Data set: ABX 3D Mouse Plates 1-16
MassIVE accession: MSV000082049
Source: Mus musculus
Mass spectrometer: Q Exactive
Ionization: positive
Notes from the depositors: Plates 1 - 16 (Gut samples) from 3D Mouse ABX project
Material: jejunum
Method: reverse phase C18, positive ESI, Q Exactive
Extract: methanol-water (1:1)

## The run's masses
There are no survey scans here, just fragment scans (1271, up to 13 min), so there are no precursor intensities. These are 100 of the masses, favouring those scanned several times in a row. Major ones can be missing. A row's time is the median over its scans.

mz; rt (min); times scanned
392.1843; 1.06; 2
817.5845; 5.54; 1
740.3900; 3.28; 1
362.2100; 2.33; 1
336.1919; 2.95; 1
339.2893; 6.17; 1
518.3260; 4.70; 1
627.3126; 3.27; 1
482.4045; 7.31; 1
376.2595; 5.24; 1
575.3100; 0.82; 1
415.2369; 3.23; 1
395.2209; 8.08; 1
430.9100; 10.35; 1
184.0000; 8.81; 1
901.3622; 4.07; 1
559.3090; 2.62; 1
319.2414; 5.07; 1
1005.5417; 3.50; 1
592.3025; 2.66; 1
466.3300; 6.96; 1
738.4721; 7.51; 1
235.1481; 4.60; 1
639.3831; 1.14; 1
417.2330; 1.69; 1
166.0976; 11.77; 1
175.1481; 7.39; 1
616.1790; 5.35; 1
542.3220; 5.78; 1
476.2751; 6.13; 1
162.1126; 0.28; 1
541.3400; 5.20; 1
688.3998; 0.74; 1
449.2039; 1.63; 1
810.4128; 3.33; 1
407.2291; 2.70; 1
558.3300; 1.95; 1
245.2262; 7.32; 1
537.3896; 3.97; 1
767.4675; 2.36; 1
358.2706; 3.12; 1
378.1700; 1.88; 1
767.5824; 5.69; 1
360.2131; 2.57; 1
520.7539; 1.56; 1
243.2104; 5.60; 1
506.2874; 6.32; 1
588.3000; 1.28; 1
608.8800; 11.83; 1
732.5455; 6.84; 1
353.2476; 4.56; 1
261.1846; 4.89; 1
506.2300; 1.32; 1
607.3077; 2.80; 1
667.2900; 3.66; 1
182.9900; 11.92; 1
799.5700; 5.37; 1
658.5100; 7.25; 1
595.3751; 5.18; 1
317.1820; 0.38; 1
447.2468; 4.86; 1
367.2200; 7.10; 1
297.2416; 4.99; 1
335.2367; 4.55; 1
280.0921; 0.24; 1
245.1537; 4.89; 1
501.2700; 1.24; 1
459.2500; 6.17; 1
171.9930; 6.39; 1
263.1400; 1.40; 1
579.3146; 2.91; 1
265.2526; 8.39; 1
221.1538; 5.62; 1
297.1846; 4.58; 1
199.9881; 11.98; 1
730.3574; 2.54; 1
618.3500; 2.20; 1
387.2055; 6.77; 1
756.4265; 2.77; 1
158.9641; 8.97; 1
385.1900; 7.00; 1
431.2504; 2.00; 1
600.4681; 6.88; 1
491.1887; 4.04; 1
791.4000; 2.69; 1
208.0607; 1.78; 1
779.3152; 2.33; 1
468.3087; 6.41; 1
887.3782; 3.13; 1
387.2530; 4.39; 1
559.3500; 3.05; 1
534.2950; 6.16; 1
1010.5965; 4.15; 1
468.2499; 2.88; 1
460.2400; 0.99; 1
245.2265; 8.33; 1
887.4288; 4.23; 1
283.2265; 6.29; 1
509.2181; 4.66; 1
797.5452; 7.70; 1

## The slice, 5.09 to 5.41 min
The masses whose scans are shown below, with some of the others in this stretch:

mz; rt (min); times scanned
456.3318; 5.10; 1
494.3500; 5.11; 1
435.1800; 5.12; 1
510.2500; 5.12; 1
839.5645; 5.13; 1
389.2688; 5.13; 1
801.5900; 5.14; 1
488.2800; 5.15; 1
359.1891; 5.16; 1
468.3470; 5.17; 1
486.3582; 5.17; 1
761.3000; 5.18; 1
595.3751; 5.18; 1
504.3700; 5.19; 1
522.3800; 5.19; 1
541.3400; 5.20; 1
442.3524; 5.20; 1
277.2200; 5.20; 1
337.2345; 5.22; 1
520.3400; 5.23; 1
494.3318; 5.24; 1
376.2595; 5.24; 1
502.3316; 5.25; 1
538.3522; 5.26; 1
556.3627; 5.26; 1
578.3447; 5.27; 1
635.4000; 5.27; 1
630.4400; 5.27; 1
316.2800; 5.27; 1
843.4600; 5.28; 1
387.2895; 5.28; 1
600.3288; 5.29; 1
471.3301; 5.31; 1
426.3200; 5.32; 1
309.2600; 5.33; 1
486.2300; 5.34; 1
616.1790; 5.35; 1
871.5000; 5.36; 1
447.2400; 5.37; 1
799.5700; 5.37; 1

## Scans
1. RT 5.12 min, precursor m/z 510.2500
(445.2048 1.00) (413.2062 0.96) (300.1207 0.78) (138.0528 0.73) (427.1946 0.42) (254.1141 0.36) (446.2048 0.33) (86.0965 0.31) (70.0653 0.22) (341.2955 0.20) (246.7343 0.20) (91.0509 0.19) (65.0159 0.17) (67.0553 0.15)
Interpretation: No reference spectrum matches. No formula scored well. Fragments with one fitting formula: 86.0965 C5H12N+, 70.0653 C4H8N+. Often a marker: 86.0965 (leucine or isoleucine immonium), 70.0653 (proline immonium); isomers are possible.

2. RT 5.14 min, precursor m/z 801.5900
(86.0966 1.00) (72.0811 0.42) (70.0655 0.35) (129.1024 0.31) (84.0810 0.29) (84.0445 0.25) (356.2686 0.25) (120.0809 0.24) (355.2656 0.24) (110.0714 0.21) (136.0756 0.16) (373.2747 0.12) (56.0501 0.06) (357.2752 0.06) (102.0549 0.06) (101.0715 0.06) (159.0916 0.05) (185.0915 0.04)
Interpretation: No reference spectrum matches. No formula scored well. Fragments with one fitting formula: 86.0966 C5H12N+, 84.0810 C5H10N+, 84.0445 C4H6NO+, 72.0811 C4H10N+, 70.0655 C4H8N+. Often a marker: 86.0966 (leucine or isoleucine immonium), 84.0810 (lysine or pipecolate immonium), 84.0445 (glutamate or glutamine fragment); isomers are possible.

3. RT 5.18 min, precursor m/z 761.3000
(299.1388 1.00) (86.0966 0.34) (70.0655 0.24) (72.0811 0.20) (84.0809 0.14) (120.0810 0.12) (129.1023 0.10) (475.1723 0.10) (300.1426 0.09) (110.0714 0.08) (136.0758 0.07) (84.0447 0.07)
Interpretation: Assigned product ions: 299.1388 C17H19N2O3+, 86.0966 C5H12N+, 72.0811 C4H10N+, 70.0655 C4H8N+. Tentative composition C39H45N4O12+. (p = 0.62)

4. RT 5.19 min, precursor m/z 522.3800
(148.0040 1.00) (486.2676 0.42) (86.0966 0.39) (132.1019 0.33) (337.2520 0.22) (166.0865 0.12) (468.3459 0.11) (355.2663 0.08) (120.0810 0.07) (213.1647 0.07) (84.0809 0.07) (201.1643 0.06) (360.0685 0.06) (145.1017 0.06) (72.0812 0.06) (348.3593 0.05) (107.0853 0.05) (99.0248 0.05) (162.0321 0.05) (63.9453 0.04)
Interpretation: [M+H]+ of C30H51NO6; probably Leucocholic acid, CC(C)CC(NC(=O)CCC(C)C1CCC2C3C(O)CC4CC(O)CCC4(C)C3CC(O)C12C)C(=O)O or a near isomer. This scan alone may not settle the call. (p = 0.86).
Candidates for C30H51NO6 [M+H]+, with the chance of each: Leucocholic acid, CC(C)CC(NC(=O)CCC(C)C1CCC2C3C(O)CC4CC(O)CCC4(C)C3CC(O)C12C)C(=O)O: 0.06; Ile-CA, CCC(C)C(NC(=O)CCC(C)C1CCC2C3C(O)CC4CC(O)CCC4(C)C3CC(O)C12C)C(=O)O: 0.05; CC(CCC(=O)NCCCCCC(=O)O)C1CCC2C3C(O)CC4CC(O)CCC4(C)C3CC(O)C12C: 0.05; CCC(C)C(NC(=O)CCC(C)C1CCC2C3CC(O)C4CC(O)CCC4(C)C3CC(O)C12C)C(=O)O: 0.03; COC(=O)C(NC(=O)CCC(C)C1CCC2C3C(O)CC4CC(O)CCC4(C)C3CC(O)C12C)C(C)C: 0.03; other: 0.78

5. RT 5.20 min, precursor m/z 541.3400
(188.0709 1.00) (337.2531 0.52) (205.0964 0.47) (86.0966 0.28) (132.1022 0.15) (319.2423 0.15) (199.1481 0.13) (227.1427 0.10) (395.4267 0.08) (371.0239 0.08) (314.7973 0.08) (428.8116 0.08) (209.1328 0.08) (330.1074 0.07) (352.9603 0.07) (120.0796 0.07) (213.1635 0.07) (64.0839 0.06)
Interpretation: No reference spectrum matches. No formula scored well. Fragments with one fitting formula: 132.1022 C6H14NO2+, 86.0966 C5H12N+. Often a marker: 86.0966 (leucine or isoleucine immonium); isomers are possible.

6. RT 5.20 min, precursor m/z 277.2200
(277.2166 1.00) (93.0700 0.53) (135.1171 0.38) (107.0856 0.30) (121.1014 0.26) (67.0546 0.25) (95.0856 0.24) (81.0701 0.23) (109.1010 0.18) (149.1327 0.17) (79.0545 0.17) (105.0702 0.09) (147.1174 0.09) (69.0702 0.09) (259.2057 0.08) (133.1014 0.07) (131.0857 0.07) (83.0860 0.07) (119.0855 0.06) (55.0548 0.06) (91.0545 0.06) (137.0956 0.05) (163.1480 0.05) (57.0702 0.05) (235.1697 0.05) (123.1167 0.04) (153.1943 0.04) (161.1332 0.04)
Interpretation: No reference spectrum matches. Tentative formulas, best first: C15H33O2S+ 0.18. Fragments with one fitting formula: 69.0702 C5H9+, 67.0546 C5H7+, 57.0702 C4H9+, 55.0548 C4H7+.

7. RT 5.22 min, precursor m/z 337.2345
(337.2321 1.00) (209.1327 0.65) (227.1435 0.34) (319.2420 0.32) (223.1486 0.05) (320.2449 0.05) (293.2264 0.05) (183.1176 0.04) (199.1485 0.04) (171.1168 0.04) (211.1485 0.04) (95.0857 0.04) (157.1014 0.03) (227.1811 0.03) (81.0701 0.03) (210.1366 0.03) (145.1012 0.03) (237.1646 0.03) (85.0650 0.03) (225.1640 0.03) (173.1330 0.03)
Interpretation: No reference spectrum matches. No formula scored well. Fragments with one fitting formula: 95.0857 C7H11+.

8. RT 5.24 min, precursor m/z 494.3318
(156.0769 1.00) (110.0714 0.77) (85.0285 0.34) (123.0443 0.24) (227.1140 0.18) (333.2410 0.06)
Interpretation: Ion C25H44N5O5+, likely [M+H]+ of C25H43N5O5; structure open. This scan alone may not settle the call. (p = 0.76).
Candidates for C25H43N5O5 [M+H]+, with the chance of each: CCCCCCCCCCCCCC(=O)NCC(=O)NC(C)C(=O)NC(Cc1cnc[nH]1)C(=O)O: 0.46; other: 0.54

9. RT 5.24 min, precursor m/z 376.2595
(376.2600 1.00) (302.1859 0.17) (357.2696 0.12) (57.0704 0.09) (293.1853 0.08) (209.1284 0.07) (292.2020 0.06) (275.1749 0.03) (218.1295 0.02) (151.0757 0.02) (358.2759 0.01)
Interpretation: Fragments: 302.1859 C17H24N3O2+, 293.1853 C16H25N2O3+, 57.0704 C4H9+. Likely CC(C)(C)C(=O)Nc1cc(NC(=O)C(C)(C)C)cc(NC(=O)C(C)(C)C)c1 (C21H33N3O3, [M+H]+). (p = 0.73).
Candidates for C21H33N3O3 [M+H]+, with the chance of each: CC(C)(C)C(=O)Nc1cc(NC(=O)C(C)(C)C)cc(NC(=O)C(C)(C)C)c1: 0.73; other: 0.27

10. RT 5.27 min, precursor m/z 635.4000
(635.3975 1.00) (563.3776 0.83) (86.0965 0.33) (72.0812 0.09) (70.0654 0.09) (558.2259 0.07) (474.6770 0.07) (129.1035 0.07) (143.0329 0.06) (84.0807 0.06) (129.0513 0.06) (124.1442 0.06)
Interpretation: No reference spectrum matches. No formula scored well. Fragments with one fitting formula: 86.0965 C5H12N+, 84.0807 C5H10N+, 72.0812 C4H10N+, 70.0654 C4H8N+. Often a marker: 86.0965 (leucine or isoleucine immonium); isomers are possible.

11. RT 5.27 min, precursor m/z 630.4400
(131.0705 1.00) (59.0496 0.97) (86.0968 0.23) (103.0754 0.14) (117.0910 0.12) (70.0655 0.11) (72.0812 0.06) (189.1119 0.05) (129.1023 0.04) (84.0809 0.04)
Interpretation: Tentative composition C30H64NO12+. (p = 0.57)

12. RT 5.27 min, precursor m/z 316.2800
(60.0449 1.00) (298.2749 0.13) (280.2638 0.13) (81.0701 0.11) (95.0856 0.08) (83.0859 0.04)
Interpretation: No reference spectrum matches. No formula scored well. Fragments with one fitting formula: 95.0856 C7H11+, 81.0701 C6H9+, 60.0449 C2H6NO+.

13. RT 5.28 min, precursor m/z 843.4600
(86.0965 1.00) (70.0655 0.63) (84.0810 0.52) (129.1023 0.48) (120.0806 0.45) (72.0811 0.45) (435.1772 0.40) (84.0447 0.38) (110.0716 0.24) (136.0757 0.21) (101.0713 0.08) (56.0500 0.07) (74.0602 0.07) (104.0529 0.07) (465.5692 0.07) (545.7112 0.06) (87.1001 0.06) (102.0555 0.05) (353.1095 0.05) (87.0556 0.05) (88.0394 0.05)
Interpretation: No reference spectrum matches. No formula scored well. Fragments with one fitting formula: 120.0806 C8H10N+, 86.0965 C5H12N+, 84.0810 C5H10N+, 72.0811 C4H10N+, 70.0655 C4H8N+. Often a marker: 120.0806 (phenylalanine immonium), 86.0965 (leucine or isoleucine immonium), 84.0810 (lysine or pipecolate immonium); isomers are possible.

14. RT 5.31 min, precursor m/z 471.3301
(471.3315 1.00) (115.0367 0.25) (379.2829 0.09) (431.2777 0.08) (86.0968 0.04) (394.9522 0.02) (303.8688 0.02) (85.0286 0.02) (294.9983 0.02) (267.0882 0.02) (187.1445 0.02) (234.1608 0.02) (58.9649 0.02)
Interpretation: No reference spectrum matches. No formula scored well. Fragments with one fitting formula: 86.0968 C5H12N+, 85.0286 C4H5O2+.

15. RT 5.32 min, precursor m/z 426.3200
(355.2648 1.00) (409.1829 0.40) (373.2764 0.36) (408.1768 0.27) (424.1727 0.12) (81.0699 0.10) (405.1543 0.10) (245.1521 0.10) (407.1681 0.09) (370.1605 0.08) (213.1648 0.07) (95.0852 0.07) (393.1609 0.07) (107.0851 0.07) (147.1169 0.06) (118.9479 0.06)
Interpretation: [M+NH4]+ of C24H40O5; probably cholic acid, CC(CCC(=O)O)C1CCC2C3C(O)CC4CC(O)CCC4(C)C3CC(O)C12C or a near isomer.

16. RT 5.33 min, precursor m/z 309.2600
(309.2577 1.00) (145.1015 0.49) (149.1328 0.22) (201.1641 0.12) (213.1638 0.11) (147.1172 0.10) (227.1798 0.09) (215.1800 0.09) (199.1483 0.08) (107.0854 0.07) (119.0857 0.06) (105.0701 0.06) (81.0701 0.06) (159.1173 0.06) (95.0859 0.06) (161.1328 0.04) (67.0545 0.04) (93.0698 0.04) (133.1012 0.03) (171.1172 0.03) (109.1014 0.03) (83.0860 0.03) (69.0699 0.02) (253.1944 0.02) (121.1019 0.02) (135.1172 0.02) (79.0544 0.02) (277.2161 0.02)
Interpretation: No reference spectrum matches. No formula scored well. Fragments with one fitting formula: 149.1328 C11H17+, 147.1172 C11H15+, 107.0854 C8H11+, 105.0701 C8H9+, 81.0701 C6H9+.

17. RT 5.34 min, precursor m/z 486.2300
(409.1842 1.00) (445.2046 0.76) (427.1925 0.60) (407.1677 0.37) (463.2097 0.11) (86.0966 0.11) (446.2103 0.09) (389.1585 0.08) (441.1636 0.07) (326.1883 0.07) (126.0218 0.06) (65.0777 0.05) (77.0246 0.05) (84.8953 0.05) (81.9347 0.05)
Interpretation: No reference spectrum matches. Tentative formulas, best first: C27H36NO5S+ 0.53. If C27H36NO5S+: fragment formulas: 445.2046 C25H33O5S+, 409.1842 C25H29O3S+.

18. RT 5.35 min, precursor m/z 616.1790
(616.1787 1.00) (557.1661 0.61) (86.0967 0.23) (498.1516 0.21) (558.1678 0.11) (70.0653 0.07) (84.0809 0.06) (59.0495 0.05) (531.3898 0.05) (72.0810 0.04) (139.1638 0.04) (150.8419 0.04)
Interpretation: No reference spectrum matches. No formula scored well. Fragments with one fitting formula: 86.0967 C5H12N+, 84.0809 C5H10N+, 72.0810 C4H10N+, 70.0653 C4H8N+, 59.0495 C3H7O+. Often a marker: 86.0967 (leucine or isoleucine immonium); isomers are possible.

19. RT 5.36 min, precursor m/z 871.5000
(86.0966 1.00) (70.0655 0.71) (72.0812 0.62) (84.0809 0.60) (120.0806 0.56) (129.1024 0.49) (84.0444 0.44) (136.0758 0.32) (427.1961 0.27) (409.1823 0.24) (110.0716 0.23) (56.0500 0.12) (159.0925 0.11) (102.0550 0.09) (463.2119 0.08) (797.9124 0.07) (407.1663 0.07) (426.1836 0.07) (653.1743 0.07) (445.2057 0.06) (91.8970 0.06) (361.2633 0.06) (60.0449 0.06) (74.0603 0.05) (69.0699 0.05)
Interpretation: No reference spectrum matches. No formula scored well. Fragments with one fitting formula: 120.0806 C8H10N+, 86.0966 C5H12N+, 84.0809 C5H10N+, 72.0812 C4H10N+, 70.0655 C4H8N+. Often a marker: 120.0806 (phenylalanine immonium), 86.0966 (leucine or isoleucine immonium), 84.0809 (lysine or pipecolate immonium); isomers are possible.

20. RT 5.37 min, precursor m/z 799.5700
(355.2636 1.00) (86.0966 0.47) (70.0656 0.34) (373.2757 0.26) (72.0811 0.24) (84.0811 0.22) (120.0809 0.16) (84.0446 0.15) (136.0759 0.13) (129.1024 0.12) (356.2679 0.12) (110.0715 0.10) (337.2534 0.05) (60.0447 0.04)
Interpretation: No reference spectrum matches. No formula scored well. Fragments with one fitting formula: 120.0809 C8H10N+, 86.0966 C5H12N+, 84.0811 C5H10N+, 72.0811 C4H10N+, 70.0656 C4H8N+. Often a marker: 120.0809 (phenylalanine immonium), 86.0966 (leucine or isoleucine immonium), 84.0811 (lysine or pipecolate immonium); isomers are possible.

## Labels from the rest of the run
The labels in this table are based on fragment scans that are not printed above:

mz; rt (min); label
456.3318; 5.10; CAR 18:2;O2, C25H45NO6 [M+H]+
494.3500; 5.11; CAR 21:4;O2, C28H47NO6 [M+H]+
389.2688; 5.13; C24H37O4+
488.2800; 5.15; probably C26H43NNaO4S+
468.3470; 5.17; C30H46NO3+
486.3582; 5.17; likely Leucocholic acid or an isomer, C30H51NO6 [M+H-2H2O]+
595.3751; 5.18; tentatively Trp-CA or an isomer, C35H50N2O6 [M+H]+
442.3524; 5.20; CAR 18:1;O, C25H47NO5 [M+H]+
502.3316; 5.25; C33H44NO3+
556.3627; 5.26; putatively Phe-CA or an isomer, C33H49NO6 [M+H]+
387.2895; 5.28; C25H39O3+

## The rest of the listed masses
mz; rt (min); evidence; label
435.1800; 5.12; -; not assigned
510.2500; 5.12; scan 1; not assigned
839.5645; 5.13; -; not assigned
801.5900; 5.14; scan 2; not assigned
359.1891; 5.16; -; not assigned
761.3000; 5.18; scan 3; tentatively C39H45N4O12+
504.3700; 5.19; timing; probably [M+H-H2O]+ of the molecule that gives 486.3582 (likely Leucocholic acid or an isomer)
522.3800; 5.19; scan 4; likely Leucocholic acid or an isomer, C30H51NO6 [M+H]+
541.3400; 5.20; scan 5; not assigned
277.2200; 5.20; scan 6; not assigned
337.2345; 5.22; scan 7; not assigned
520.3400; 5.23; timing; probably [M+H-2H2O]+ of the molecule that gives 556.3627 (putatively Phe-CA or an isomer)
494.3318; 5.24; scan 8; probably C25H43N5O5 [M+H]+
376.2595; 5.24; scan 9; likely CC(C)(C)C(=O)Nc1cc(NC(=O)C(C)(C)C)cc(NC(=O)C(C)(C)C)c1, C21H33N3O3 [M+H]+, usually a lab contaminant
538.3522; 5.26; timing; probably [M+H-H2O]+ of the molecule that gives 556.3627 (putatively Phe-CA or an isomer)
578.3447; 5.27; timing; probably [M+Na]+ of the molecule that gives 556.3627 (putatively Phe-CA or an isomer)
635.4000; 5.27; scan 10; not assigned
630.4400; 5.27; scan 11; tentatively C30H64NO12+
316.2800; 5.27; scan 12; not assigned
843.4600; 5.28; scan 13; not assigned
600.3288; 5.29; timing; probably [M+2Na-H]+ of the molecule that gives 556.3627 (putatively Phe-CA or an isomer)
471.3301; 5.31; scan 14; not assigned
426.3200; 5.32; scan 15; likely cholic acid or an isomer, C24H40O5 [M+NH4]+
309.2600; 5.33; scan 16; not assigned
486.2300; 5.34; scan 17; not assigned
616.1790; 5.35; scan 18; not assigned
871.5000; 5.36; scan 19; not assigned
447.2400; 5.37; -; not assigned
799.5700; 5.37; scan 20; not assigned

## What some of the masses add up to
- At 5.17 min, 2 masses probably come from one molecule, likely Leucocholic acid or an isomer (C30H51NO6): 486.3582 [M+H-2H2O]+ and 504.3700 [M+H-H2O]+.
- At 5.26 min, 5 masses probably come from one molecule, putatively Phe-CA or an isomer (C33H49NO6): 556.3627 [M+H]+, 578.3447 [M+Na]+, 538.3522 [M+H-H2O]+, 520.3400 [M+H-2H2O]+ and 600.3288 [M+2Na-H]+.